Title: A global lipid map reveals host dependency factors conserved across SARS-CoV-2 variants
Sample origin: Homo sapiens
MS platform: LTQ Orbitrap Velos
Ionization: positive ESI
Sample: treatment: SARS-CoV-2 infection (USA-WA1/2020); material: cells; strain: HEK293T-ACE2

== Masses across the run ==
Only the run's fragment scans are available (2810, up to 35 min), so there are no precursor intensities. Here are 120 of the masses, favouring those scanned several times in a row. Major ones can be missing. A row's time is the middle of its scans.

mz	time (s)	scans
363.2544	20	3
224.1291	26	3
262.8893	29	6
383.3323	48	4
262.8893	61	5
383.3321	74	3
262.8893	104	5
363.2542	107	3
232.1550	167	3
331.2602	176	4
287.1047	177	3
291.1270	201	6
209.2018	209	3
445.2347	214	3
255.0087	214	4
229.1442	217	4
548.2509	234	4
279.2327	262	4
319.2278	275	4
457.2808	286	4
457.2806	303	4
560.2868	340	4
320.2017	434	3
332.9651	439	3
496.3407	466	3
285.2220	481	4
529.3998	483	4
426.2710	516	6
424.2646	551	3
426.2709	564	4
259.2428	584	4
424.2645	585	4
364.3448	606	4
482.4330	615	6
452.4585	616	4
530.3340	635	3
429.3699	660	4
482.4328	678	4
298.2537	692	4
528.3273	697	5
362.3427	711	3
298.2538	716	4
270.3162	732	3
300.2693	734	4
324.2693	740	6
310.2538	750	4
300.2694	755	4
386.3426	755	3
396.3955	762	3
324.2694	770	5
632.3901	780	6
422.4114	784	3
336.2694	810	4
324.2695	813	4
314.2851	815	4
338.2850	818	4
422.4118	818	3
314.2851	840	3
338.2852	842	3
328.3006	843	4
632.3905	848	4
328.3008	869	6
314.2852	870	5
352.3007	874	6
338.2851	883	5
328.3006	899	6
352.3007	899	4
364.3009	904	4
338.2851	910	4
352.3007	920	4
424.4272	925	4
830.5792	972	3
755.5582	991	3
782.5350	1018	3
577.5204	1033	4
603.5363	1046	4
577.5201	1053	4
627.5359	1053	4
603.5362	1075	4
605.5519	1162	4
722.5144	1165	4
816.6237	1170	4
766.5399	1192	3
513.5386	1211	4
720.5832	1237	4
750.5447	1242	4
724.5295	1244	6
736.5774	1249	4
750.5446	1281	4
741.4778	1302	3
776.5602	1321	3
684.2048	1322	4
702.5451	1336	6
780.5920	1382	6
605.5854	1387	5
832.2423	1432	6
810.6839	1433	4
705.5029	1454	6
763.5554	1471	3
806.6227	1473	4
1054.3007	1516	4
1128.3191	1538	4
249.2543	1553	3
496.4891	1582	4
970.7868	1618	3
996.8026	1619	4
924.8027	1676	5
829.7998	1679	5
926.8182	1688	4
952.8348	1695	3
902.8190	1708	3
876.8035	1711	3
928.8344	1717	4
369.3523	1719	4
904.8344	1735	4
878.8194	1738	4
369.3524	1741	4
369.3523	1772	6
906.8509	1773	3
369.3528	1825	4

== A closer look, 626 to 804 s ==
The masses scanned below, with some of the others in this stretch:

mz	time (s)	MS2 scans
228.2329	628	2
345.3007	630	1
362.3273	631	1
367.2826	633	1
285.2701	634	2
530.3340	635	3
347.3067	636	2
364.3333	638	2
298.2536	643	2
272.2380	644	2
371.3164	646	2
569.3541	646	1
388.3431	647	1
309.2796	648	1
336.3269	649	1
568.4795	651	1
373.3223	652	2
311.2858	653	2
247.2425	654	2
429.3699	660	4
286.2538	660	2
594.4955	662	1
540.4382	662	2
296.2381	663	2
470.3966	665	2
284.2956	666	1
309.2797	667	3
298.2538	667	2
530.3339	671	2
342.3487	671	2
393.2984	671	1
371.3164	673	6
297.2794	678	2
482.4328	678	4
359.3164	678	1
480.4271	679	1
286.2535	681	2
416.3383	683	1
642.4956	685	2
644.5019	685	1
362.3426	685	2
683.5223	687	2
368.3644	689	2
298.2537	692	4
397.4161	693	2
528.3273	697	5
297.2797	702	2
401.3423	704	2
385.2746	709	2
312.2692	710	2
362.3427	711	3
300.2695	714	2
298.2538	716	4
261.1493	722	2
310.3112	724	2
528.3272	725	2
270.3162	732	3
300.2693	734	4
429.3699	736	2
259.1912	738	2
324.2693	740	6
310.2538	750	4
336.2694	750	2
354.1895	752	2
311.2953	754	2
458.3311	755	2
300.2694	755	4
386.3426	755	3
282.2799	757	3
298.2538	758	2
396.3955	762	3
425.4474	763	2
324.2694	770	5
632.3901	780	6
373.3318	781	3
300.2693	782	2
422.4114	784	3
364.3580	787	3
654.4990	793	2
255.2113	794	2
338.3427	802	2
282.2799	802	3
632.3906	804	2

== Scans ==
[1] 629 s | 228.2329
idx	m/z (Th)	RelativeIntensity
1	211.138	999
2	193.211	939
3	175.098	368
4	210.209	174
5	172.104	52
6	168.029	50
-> Tentative composition C14H30NO+. This scan alone may not settle the call. Much of the strong signal is not assigned to this ion.

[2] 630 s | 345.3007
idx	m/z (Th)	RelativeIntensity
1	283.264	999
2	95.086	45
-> [M+H]+ of C20H40O4; probably 2-(2-hydroxyethoxy)ethyl hexadecanoate, CCCCCCCCCCCCCCCC(=O)OCCOCCO or a near isomer. Confidence 0.75.
Annotated peaks:
95.086 C7H11+
283.264 C18H35O2+ (loss of C2H6O2)

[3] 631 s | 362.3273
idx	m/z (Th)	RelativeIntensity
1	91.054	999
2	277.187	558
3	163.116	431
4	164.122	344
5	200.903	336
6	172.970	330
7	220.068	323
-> Tentative composition C20H44NO4+. This scan alone may not settle the call.

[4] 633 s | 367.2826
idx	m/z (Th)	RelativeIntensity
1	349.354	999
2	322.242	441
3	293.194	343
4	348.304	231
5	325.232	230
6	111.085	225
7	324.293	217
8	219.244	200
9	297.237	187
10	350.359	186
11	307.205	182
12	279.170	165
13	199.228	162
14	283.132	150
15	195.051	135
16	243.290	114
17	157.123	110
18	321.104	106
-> Appears at about the same time as scan 2, and the two masses fit one molecule, C20H40O4, as [M+H]+ there and [M+Na]+ here. That would make the ion C20H40NaO4+.

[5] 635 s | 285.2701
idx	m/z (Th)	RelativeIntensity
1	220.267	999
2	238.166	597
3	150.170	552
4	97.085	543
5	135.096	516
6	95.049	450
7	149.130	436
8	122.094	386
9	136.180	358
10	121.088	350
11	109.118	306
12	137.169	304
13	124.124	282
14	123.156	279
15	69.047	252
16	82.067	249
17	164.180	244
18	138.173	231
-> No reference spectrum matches. No confident formula.

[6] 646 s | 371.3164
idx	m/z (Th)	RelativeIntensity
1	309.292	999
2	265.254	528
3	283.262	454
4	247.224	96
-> Tentative composition C22H43O4+. This scan alone may not settle the call. Much of the strong signal is not assigned to this ion.

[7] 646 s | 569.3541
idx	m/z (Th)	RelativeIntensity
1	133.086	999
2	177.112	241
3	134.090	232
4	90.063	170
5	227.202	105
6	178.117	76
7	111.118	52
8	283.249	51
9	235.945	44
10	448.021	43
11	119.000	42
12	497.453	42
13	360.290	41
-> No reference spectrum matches. No confident formula. Low-mass fragments fit 133.086 C6H13O3+, 111.118 C8H15+.

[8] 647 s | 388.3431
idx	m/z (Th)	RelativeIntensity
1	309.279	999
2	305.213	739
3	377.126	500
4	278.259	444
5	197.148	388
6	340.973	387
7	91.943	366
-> Tentative composition C22H46NO4+.

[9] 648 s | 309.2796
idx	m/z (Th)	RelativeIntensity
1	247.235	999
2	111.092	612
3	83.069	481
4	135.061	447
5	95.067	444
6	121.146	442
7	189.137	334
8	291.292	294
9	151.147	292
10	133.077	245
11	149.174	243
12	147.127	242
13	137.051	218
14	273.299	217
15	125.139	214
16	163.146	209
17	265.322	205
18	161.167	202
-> Tentative composition C20H37O2+. Much of the strong signal is not assigned to this ion.

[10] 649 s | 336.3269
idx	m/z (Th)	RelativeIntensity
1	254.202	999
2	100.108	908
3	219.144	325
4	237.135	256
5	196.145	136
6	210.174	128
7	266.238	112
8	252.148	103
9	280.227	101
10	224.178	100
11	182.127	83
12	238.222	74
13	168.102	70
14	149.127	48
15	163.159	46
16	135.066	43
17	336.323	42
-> Tentative composition C22H42NO+. This scan alone may not settle the call. Much of the strong signal is not assigned to this ion.

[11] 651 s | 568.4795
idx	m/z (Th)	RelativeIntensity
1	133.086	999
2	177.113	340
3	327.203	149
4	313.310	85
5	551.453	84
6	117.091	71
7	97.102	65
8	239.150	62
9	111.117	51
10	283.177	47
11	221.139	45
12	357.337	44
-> Tentatively CCCCCCCCCCCCCCCCOCCOCCOCCOCCOCCOCCOCCO or a related isomer (C30H62O8, [M+NH4]+). Confidence 0.64. Likely class: Organooxygen compounds.
Annotated peaks:
97.102 C7H13+
111.117 C8H15+
117.091 C6H13O2+
239.150 C10H23O6+
283.177 C12H27O7+
327.203 C14H31O8+
551.453 C30H63O8+ (loss of NH3)

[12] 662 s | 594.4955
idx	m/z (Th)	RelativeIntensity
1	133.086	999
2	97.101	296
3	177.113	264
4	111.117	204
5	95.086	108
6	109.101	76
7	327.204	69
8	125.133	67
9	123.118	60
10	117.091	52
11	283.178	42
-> Tentatively CCCCCCCCC=CCCCCCCCCOCCOCCOCCOCCOCCOCCOCCO or a related isomer (C32H64O8, [M+NH4]+). Confidence 0.58.
Annotated peaks:
95.086 C7H11+
97.101 C7H13+
109.101 C8H13+
111.117 C8H15+
117.091 C6H13O2+
123.118 C9H15+
125.133 C9H17+

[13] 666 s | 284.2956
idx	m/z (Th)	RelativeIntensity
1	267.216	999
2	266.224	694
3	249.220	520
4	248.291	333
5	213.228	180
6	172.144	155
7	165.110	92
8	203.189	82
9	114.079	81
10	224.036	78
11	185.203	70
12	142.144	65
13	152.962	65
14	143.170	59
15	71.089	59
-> Tentative composition C18H38NO+. Much of the strong signal is not assigned to this ion.

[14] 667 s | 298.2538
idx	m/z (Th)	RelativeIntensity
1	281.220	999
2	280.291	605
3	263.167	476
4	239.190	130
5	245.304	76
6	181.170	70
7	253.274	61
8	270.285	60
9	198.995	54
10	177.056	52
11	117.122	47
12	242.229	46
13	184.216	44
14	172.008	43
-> Tentative composition C21H32N+. This scan alone may not settle the call. Much of the strong signal is not assigned to this ion.

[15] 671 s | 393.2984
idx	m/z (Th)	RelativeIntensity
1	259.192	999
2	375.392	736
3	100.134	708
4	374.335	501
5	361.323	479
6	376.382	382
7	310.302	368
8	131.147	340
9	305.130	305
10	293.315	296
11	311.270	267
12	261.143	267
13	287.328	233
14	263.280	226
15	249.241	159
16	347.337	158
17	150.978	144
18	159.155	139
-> Composition C22H42NaO4+; not identified further. Another ion of the same compound would help confirm this.

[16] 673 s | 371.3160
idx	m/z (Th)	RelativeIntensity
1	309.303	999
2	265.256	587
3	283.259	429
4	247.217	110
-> Composition C22H43O4+; not identified further. This scan alone may not settle the call. Much of the strong signal is not assigned to this ion.

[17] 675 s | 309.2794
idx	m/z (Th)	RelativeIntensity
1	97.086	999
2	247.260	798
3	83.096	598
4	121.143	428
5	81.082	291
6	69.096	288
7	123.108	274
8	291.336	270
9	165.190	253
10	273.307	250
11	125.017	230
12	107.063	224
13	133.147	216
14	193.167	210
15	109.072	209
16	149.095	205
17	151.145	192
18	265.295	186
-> Tentative composition C20H37O2+. This scan alone may not settle the call. Much of the strong signal is not assigned to this ion.

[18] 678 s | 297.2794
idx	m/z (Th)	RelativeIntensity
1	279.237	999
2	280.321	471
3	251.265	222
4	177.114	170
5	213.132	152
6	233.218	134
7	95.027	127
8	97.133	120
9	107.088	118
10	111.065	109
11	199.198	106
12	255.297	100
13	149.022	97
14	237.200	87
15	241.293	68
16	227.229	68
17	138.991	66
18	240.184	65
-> Tentative composition C19H37O2+. This scan alone may not settle the call. Much of the strong signal is not assigned to this ion.

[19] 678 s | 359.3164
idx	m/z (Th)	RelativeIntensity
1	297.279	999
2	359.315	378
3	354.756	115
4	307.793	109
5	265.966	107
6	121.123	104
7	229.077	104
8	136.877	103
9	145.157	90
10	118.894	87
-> Tentative composition C21H43O4+. Confidence 0.80.
Annotated peaks:
297.279 C19H37O2+ (loss of C2H6O2)
359.315 C21H43O4+ (precursor)

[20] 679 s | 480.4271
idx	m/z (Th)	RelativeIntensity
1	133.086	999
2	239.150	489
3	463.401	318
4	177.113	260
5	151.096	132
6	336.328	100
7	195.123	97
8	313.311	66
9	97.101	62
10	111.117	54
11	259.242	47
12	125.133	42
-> Tentatively 2-[2-[2-[2-(2-hexadecoxyethoxy)ethoxy]ethoxy]ethoxy]ethanol, CCCCCCCCCCCCCCCCOCCOCCOCCOCCOCCO or a related isomer (C26H54O6, [M+NH4]+). Confidence 0.51.
Annotated peaks:
97.101 C7H13+
111.117 C8H15+
125.133 C9H17+
151.096 C6H15O4+
195.123 C8H19O5+
239.150 C10H23O6+
463.401 C26H55O6+ (loss of NH3)

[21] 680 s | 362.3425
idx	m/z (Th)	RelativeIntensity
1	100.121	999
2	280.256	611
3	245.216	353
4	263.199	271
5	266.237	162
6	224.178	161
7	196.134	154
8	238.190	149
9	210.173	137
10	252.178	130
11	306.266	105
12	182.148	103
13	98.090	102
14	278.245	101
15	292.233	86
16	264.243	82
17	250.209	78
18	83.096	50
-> Composition C24H44NO+; not identified further. This scan alone may not settle the call. Much of the strong signal is not assigned to this ion.

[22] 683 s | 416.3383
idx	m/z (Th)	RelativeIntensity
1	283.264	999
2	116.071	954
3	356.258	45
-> Ion C23H46NO5+, likely [M+H]+ of C23H45NO5; structure open. Confidence 0.82.
Annotated peaks:
116.071 C5H10NO2+
283.264 C18H35O2+ (loss of C5H11NO3)

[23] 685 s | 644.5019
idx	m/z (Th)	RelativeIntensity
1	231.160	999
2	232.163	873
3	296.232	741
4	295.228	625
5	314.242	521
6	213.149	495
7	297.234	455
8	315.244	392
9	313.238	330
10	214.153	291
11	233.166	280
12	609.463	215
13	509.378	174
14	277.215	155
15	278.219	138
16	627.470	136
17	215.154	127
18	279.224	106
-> Tentative composition C36H68NO8+. What was isolated is the M+2 isotope of that ion.

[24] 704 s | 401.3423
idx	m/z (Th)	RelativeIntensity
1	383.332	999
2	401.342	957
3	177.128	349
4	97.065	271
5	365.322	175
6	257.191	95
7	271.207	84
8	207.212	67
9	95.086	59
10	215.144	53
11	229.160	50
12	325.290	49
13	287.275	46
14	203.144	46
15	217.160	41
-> Formula C27H44O2, ion [M+H]+. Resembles 7-alpha-hydroxy-4-cholesten-3-one (C1(C(C)CCCC(C)C)CCC2C3C(O)CC4=CC(=O)CCC4(C)C3CCC12C) but not peak for peak; possibly an isomer. Could also be 7alpha-Hydroxy-4-cholesten-3-one (CC(C)CCCC(C)C1CCC2C3C(O)C=C4CC(=O)CCC4(C)C3CCC12C).
Annotated peaks:
95.086 C7H11+
97.065 C6H9O+
177.128 C12H17O+
203.144 C14H19O+ (loss of C13H26O)
207.212 C15H27+ (loss of C12H18O2)
217.160 C15H21O+ (loss of C12H24O)
229.160 C16H21O+ (loss of C11H24O)
257.191 C18H25O+ (loss of C9H20O)
271.207 C19H27O+ (loss of C8H18O)
287.275 C21H35+ (loss of C6H10O2)
325.290 C24H37+ (loss of C3H8O2)
365.322 C27H41+ (loss of 2 H2O)
383.332 C27H43O+ (loss of H2O)
401.342 C27H45O2+ (precursor)

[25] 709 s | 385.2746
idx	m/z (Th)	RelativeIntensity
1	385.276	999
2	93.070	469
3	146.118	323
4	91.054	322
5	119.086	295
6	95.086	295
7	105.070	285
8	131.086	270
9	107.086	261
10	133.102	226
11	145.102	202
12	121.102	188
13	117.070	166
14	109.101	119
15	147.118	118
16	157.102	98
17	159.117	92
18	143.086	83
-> Composition C25H37O3+; not identified further. Confidence 1.00.
Annotated peaks:
91.054 C7H7+
93.070 C7H9+
95.086 C7H11+
105.070 C8H9+
107.086 C8H11+
109.101 C8H13+
117.070 C9H9+
119.086 C9H11+
121.102 C9H13+
131.086 C10H11+
133.102 C10H13+
143.086 C11H11+
145.102 C11H13+
157.102 C12H13+
159.117 C12H15+
385.276 C25H37O3+ (precursor)

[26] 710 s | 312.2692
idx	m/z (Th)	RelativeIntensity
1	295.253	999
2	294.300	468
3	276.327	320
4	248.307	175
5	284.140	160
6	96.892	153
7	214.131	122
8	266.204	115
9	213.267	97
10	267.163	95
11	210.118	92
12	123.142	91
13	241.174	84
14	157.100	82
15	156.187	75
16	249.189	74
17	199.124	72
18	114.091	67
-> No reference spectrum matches. No confident formula.

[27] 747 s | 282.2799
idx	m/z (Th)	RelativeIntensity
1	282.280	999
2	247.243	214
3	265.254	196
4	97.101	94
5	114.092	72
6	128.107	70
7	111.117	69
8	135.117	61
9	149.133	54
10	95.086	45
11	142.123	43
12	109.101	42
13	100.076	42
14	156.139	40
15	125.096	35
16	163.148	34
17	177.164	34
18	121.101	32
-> Lipid FA 18:1 amide (C18H35NO, [M+H]+), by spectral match.
Annotated peaks:
95.086 C7H11+ (loss of C11H25NO)
97.101 C7H13+ (loss of C11H23NO)
100.076 C5H10NO+ (loss of C13H26)
109.101 C8H13+ (loss of C10H23NO)
111.117 C8H15+ (loss of C10H21NO)
114.092 C6H12NO+ (loss of C12H24)
121.101 C9H13+
125.096 C8H13O+ (loss of C10H23N)
128.107 C7H14NO+ (loss of C11H22)
135.117 C10H15+
142.123 C8H16NO+ (loss of C10H20)
149.133 C11H17+
156.139 C9H18NO+ (loss of C9H18)
247.243 C18H31+ (loss of H2O + NH3)
265.254 C18H33O+ (loss of NH3)
282.280 C18H36NO+ (precursor)

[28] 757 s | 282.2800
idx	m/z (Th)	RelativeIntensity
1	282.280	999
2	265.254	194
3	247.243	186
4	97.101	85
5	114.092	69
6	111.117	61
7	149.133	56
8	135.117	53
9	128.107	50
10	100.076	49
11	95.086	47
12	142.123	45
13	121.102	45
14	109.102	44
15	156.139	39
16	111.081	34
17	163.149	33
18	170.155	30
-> [M+H]+ of FA 18:1 amide, C18H35NO; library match, given at the level the spectrum supports. Double-bond position and branching are not determined.
Annotated peaks:
95.086 C7H11+ (loss of C11H25NO)
97.101 C7H13+ (loss of C11H23NO)
100.076 C5H10NO+ (loss of C13H26)
109.102 C8H13+ (loss of C10H23NO)
111.081 C7H11O+ (loss of C11H25N)
111.117 C8H15+ (loss of C10H21NO)
114.092 C6H12NO+ (loss of C12H24)
121.102 C9H13+
128.107 C7H14NO+ (loss of C11H22)
135.117 C10H15+
142.123 C8H16NO+ (loss of C10H20)
149.133 C11H17+
156.139 C9H18NO+ (loss of C9H18)
170.155 C10H20NO+ (loss of C8H16)
247.243 C18H31+ (loss of H2O + NH3)
265.254 C18H33O+ (loss of NH3)
282.280 C18H36NO+ (precursor)

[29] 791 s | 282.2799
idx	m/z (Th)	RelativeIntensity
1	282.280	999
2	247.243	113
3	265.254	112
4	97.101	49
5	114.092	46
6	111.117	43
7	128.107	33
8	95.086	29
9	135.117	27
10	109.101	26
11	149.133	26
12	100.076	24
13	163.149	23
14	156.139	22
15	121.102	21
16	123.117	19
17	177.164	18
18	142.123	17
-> [M+H]+ of FA 18:1 amide, C18H35NO; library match, given at the level the spectrum supports.
Annotated peaks:
95.086 C7H11+ (loss of C11H25NO)
97.101 C7H13+ (loss of C11H23NO)
100.076 C5H10NO+ (loss of C13H26)
109.101 C8H13+ (loss of C10H23NO)
111.117 C8H15+ (loss of C10H21NO)
114.092 C6H12NO+ (loss of C12H24)
121.102 C9H13+
123.117 C9H15+ (loss of C9H21NO)
128.107 C7H14NO+ (loss of C11H22)
135.117 C10H15+
142.123 C8H16NO+ (loss of C10H20)
149.133 C11H17+
156.139 C9H18NO+ (loss of C9H18)
247.243 C18H31+ (loss of H2O + NH3)
265.254 C18H33O+ (loss of NH3)
282.280 C18H36NO+ (precursor)

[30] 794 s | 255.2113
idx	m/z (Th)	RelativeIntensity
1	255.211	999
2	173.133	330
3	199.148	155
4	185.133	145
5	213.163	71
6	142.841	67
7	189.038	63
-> Composition C19H27+; not identified further. Confidence 0.91.
Annotated peaks:
173.133 C13H17+ (loss of C6H10)
185.133 C14H17+ (loss of C5H10)
199.148 C15H19+ (loss of C4H8)
255.211 C19H27+ (precursor)

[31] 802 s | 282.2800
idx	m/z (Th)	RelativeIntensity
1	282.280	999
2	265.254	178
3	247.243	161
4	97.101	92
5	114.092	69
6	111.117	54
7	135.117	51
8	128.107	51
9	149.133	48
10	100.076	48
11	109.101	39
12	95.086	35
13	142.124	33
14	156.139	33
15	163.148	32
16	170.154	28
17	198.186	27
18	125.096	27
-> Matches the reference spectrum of FA 18:1 amide: C18H35NO, ion [M+H]+.
Annotated peaks:
95.086 C7H11+ (loss of C11H25NO)
97.101 C7H13+ (loss of C11H23NO)
100.076 C5H10NO+ (loss of C13H26)
109.101 C8H13+ (loss of C10H23NO)
111.117 C8H15+ (loss of C10H21NO)
114.092 C6H12NO+ (loss of C12H24)
125.096 C8H13O+ (loss of C10H23N)
128.107 C7H14NO+ (loss of C11H22)
135.117 C10H15+
142.124 C8H16NO+ (loss of C10H20)
149.133 C11H17+
156.139 C9H18NO+ (loss of C9H18)
170.154 C10H20NO+ (loss of C8H16)
198.186 C12H24NO+ (loss of C6H12)
247.243 C18H31+ (loss of H2O + NH3)
265.254 C18H33O+ (loss of NH3)
282.280 C18H36NO+ (precursor)

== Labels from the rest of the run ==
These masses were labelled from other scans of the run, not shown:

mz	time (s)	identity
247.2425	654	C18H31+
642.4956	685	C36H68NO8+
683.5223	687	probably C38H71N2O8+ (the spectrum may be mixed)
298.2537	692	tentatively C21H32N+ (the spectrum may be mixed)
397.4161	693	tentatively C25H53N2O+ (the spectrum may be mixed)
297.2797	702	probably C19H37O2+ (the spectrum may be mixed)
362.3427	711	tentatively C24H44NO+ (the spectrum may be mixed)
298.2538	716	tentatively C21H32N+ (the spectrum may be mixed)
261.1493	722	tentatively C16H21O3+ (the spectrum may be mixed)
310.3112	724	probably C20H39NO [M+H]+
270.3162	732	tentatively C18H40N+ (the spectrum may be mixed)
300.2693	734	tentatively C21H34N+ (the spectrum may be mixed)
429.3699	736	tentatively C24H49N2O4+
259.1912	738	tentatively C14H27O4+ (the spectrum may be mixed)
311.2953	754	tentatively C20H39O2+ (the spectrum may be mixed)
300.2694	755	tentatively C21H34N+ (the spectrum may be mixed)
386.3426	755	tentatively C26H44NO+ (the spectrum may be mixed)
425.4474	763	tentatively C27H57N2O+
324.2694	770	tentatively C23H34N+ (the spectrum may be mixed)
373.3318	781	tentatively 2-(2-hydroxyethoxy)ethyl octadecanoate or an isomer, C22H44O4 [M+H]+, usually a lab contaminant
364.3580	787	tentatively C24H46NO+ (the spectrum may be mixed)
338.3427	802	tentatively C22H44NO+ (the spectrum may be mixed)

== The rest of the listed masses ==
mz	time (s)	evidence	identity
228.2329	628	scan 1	tentatively C14H30NO+ (the spectrum may be mixed)
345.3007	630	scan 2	likely 2-(2-hydroxyethoxy)ethyl hexadecanoate or an isomer, C20H40O4 [M+H]+, usually a lab contaminant
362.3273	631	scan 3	tentatively C20H44NO4+
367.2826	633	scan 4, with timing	probably [M+Na]+ of the molecule that gives 345.3007 (likely 2-(2-hydroxyethoxy)ethyl hexadecanoate or an isomer), usually a lab contaminant
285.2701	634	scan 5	unknown
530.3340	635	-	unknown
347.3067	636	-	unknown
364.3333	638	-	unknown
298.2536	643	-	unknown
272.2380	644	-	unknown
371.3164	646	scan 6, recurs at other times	tentatively C22H43O4+ (the spectrum may be mixed) (perhaps background, or a peak's tail)
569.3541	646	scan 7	unknown
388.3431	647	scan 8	tentatively C22H46NO4+
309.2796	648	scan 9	tentatively C20H37O2+ (the spectrum may be mixed)
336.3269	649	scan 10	tentatively C22H42NO+ (the spectrum may be mixed)
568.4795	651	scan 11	tentatively CCCCCCCCCCCCCCCCOCCOCCOCCOCCOCCOCCOCCO or an isomer, C30H62O8 [M+NH4]+, usually a lab contaminant
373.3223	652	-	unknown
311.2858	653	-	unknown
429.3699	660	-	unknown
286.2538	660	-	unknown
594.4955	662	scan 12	tentatively CCCCCCCCC=CCCCCCCCCOCCOCCOCCOCCOCCOCCOCCO or an isomer, C32H64O8 [M+NH4]+, usually a lab contaminant
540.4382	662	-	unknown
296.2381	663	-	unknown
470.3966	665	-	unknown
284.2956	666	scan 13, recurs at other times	tentatively C18H38NO+ (the spectrum may be mixed) (perhaps background, or a peak's tail)
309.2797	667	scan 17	tentatively C20H37O2+ (the spectrum may be mixed)
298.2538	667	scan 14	tentatively C21H32N+ (the spectrum may be mixed)
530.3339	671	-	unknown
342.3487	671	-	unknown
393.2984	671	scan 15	probably C22H42NaO4+
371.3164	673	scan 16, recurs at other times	probably C22H43O4+ (the spectrum may be mixed) (perhaps background, or a peak's tail)
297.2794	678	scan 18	tentatively C19H37O2+ (the spectrum may be mixed)
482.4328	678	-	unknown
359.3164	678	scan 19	tentatively C21H43O4+
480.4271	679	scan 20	tentatively 2-[2-[2-[2-(2-hexadecoxyethoxy)ethoxy]ethoxy]ethoxy]ethanol or an isomer, C26H54O6 [M+NH4]+, usually a lab contaminant
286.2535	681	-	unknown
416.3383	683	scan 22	probably C23H45NO5 [M+H]+
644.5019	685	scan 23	perhaps an isotope peak of C36H68NO8+
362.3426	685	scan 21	probably C24H44NO+ (the spectrum may be mixed)
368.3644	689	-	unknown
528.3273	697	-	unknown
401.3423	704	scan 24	tentatively 7-alpha-hydroxy-4-cholesten-3-one or an isomer, C27H44O2 [M+H]+
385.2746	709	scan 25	C25H37O3+
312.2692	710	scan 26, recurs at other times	unknown (perhaps background, or a peak's tail)
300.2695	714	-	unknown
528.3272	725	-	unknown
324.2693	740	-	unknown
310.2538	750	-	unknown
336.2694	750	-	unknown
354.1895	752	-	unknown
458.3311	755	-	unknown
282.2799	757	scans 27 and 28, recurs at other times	putatively FA 18:1 amide, C18H35NO [M+H]+, usually a lab contaminant (perhaps background, or a peak's tail)
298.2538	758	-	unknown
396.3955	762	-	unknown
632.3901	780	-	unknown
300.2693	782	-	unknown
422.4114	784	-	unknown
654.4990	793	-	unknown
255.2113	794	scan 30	C19H27+
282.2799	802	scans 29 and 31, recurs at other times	putatively FA 18:1 amide, C18H35NO [M+H]+, usually a lab contaminant (perhaps background, or a peak's tail)
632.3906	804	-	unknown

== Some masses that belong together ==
- At 630 s, 2 masses probably come from one molecule, likely 2-(2-hydroxyethoxy)ethyl hexadecanoate or an isomer (C20H40O4), usually a lab contaminant: 345.3007 [M+H]+ and 367.2826 [M+Na]+.